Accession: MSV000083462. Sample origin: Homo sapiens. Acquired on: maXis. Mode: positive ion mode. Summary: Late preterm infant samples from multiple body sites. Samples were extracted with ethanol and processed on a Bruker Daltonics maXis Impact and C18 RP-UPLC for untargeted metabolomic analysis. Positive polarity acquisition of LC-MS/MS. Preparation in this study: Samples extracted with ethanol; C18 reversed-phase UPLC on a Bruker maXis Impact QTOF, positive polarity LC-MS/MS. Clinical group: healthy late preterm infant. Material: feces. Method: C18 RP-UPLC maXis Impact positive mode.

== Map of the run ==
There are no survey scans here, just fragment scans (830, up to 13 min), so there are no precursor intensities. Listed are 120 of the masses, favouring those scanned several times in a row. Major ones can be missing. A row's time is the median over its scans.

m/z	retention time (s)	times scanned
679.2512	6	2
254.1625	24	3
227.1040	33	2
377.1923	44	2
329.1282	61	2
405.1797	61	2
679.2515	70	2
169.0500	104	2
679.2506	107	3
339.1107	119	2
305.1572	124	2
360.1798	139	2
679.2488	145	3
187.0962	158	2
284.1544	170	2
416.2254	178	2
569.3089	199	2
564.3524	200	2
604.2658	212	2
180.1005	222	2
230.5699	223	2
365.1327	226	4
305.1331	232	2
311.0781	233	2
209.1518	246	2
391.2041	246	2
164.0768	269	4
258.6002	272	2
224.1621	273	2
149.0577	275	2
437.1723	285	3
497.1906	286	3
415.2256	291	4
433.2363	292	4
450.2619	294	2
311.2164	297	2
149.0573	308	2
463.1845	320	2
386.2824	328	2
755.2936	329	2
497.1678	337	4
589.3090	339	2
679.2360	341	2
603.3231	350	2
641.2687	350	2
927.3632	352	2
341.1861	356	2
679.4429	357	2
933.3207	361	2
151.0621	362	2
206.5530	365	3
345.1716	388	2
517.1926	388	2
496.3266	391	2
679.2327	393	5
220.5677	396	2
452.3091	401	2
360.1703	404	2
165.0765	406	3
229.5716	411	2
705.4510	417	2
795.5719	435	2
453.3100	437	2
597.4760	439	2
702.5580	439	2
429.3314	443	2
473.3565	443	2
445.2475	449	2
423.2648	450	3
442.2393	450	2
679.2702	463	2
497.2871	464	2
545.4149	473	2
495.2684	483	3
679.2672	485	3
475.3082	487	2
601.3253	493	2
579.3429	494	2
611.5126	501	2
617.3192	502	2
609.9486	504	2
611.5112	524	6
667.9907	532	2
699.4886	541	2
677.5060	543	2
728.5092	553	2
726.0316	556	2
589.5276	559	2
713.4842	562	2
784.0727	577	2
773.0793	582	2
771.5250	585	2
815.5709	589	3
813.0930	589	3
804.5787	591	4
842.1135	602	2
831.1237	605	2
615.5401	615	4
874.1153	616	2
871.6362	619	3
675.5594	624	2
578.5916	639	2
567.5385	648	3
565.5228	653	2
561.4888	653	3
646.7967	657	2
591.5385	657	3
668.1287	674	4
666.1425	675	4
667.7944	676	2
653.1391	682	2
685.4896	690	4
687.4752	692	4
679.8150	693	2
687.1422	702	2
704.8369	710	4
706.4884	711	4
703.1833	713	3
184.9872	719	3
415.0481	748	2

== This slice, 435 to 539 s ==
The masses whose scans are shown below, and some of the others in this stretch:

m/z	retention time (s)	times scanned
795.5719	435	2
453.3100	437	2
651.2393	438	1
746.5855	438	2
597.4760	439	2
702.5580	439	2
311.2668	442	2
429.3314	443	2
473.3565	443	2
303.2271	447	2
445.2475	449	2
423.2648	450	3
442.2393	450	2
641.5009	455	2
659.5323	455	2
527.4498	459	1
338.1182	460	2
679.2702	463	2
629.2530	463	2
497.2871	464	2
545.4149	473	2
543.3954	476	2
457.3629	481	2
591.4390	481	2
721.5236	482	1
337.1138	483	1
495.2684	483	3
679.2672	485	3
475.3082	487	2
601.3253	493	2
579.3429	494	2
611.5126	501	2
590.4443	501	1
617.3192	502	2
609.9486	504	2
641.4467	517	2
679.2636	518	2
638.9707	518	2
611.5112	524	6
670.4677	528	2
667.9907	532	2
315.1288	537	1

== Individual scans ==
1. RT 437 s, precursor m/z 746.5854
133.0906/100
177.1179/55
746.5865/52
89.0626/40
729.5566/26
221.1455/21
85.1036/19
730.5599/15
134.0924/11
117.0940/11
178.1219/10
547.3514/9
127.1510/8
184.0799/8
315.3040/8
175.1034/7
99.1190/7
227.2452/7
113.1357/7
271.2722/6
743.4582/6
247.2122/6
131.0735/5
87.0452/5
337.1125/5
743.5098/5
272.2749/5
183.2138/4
Mass differences fit NH3 to 729.5566. Low-mass fragments fit 87.0452 C4H7O2+. No confident formula. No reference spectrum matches.

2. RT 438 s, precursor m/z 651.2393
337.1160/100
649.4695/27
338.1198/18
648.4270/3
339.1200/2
Tentative composition C34H36N4NaO8+.

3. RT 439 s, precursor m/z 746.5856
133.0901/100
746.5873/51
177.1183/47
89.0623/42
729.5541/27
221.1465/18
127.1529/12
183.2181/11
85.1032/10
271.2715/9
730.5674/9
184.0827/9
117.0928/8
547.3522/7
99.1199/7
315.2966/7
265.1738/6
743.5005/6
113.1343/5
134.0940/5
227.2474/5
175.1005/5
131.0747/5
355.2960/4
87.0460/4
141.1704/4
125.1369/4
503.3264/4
Mass differences fit NH3 to 729.5541. Low-mass fragments fit 117.0928 C6H13O2+, 113.1343 C8H17+. No confident formula. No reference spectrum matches.

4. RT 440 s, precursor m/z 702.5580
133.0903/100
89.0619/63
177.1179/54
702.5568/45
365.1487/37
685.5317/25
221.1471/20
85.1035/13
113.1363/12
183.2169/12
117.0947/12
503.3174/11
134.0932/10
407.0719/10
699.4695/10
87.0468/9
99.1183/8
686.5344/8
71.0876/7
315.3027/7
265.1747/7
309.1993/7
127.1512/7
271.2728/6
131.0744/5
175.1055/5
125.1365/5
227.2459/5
Mass differences fit NH3 to 685.5317. Low-mass fragments fit 99.1183 C7H15+. No confident formula. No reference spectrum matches.

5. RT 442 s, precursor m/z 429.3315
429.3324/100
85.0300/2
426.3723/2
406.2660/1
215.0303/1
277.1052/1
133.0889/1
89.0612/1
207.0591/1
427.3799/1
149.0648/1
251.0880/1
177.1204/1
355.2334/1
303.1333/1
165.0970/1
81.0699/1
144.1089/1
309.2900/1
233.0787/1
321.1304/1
Tentative composition C23H45N2O5+. This ion alone may not settle the call.

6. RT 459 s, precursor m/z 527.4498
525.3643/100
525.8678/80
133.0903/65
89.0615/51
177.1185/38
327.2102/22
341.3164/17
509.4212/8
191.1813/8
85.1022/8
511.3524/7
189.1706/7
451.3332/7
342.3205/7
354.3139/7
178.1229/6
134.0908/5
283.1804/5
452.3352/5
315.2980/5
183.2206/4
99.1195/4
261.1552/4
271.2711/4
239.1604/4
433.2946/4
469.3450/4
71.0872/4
Low-mass fragments fit 89.0615 C4H9O2+, 85.1022 C6H13+. No confident formula. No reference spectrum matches.

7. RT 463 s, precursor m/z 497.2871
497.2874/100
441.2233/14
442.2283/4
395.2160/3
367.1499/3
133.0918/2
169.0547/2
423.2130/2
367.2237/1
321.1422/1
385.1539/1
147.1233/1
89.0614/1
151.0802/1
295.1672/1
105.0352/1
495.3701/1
Mass differences fit C4H8 to 441.2233. Low-mass fragments fit 147.1233 C5H15N4O+, 89.0614 C4H9O2+. No confident formula. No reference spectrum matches.

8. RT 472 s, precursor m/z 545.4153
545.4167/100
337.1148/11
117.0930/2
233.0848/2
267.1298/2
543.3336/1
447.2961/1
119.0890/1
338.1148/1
Tentative composition C32H58NaO5+. This ion alone may not settle the call.

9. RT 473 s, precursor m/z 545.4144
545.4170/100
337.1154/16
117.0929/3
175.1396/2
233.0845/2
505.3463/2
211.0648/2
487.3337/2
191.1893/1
Tentative composition C32H58NaO5+. This ion alone may not settle the call.

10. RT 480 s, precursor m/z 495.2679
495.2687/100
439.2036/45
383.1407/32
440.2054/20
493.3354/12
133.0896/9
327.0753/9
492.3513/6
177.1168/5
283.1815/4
[M+H]+ of C30H39O4P; best candidate, uncertain: tris(4-tert-butylphenyl) phosphate, CC(C)(C)c1ccc(OP(=O)(Oc2ccc(C(C)(C)C)cc2)Oc2ccc(C(C)(C)C)cc2)cc1.
Possible structures for C30H39O4P [M+H]+ (probability):
- tris(4-tert-butylphenyl) phosphate, CC(C)(C)c1ccc(OP(=O)(Oc2ccc(C(C)(C)C)cc2)Oc2ccc(C(C)(C)C)cc2)cc1 63%
- Tris(tert-butylphenyl) phosphate, CC(C)(C)c1ccccc1OP(=O)(Oc1ccccc1C(C)(C)C)Oc1ccccc1C(C)(C)C 4%
- tris(3-tert-butylphenyl) phosphate, CC(C)(C)c1cccc(OP(=O)(Oc2cccc(C(C)(C)C)c2)Oc2cccc(C(C)(C)C)c2)c1 3%
- other 30%
Peak assignments:
- m/z 327.0753 C18H16O4P+
- m/z 383.1407 C22H24O4P+
- m/z 439.2036 C26H32O4P+
- m/z 495.2687 precursor

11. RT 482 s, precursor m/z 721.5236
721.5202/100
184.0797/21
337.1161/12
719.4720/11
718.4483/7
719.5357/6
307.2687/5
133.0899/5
Tentative composition C40H74NaO9+. This ion alone may not settle the call.

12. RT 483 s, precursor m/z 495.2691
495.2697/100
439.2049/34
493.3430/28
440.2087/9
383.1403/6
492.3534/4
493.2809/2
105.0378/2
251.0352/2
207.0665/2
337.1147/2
Tentative composition C30H40O4P+. This scan alone may not settle the call.

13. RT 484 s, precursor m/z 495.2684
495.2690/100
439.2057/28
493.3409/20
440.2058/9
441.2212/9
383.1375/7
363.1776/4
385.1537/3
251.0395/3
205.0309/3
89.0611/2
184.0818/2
Tentative composition C30H40O4P+. This scan alone may not settle the call.
Possible structures for C30H39O4P [M+H]+ (probability):
- tris(4-tert-butylphenyl) phosphate, CC(C)(C)c1ccc(OP(=O)(Oc2ccc(C(C)(C)C)cc2)Oc2ccc(C(C)(C)C)cc2)cc1 25%
- tris[4-(2-methylpropyl)phenyl] phosphate, CC(C)Cc1ccc(OP(=O)(Oc2ccc(CC(C)C)cc2)Oc2ccc(CC(C)C)cc2)cc1 9%
- Tris(tert-butylphenyl) phosphate, CC(C)(C)c1ccccc1OP(=O)(Oc1ccccc1C(C)(C)C)Oc1ccccc1C(C)(C)C 4%
- other 62%
Peak assignments:
- m/z 363.1776 C27H23O+
- m/z 383.1375 C22H24O4P+
- m/z 385.1537 C22H26O4P+
- m/z 439.2057 C26H32O4P+
- m/z 441.2212 C26H34O4P+
- m/z 495.2690 precursor

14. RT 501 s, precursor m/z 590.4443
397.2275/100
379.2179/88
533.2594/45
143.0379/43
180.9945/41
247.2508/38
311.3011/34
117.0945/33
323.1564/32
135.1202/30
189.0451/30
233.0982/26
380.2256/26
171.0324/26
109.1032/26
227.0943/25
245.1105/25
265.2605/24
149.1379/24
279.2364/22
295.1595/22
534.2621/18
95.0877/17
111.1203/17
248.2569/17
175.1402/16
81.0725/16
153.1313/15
Low-mass fragments fit 149.1379 C5H17N4O+. No confident formula. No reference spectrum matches.

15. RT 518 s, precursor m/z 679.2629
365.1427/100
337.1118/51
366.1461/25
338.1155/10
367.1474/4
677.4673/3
Ranked ion formulas (unconfirmed): C33H43O15+, score 0.26. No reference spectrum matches.

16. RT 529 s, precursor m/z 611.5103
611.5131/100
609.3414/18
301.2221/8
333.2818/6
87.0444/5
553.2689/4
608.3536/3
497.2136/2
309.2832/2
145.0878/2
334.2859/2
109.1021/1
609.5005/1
Low-mass fragments fit 109.1021 C8H13+, 87.0444 C4H7O2+. No confident formula. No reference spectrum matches.

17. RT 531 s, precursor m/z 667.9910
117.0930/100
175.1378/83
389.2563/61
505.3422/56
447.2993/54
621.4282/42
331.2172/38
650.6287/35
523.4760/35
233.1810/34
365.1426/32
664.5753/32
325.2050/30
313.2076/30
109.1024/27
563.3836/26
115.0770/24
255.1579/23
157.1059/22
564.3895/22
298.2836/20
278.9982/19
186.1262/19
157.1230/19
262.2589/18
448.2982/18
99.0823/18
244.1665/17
Low-mass fragments fit 115.0770 C6H11O2+, 109.1024 C8H13+, 99.0823 C6H11O+. No confident formula. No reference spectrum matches.

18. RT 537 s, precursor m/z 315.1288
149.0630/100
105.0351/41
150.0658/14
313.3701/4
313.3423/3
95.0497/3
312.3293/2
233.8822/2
Ranked ion formulas (unconfirmed): C16H19N4OS+, score 0.12. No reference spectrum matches.

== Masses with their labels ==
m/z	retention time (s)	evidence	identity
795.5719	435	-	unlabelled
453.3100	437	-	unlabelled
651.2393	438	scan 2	tentatively C34H36N4NaO8+
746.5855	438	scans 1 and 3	unlabelled
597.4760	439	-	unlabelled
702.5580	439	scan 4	unlabelled
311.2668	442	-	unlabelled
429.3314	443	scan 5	tentatively C23H45N2O5+
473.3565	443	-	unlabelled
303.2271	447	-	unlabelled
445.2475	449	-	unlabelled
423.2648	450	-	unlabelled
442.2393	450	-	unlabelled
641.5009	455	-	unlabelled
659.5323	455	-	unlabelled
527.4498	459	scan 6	unlabelled
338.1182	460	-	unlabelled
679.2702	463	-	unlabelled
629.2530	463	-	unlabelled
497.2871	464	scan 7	unlabelled
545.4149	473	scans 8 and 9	tentatively C32H58NaO5+
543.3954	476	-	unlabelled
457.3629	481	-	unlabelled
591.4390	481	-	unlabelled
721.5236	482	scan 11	tentatively C40H74NaO9+
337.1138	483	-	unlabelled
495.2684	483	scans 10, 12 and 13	tentatively tris(4-tert-butylphenyl) phosphate, C30H39O4P [M+H]+, usually a lab contaminant
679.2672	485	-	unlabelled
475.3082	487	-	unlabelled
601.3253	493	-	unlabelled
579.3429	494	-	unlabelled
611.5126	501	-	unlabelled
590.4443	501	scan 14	unlabelled
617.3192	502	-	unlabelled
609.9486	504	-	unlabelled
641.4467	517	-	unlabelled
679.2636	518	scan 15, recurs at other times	unlabelled (perhaps background, or a peak's tail)
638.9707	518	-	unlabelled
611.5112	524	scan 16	unlabelled
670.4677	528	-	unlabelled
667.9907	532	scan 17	unlabelled
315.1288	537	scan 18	unlabelled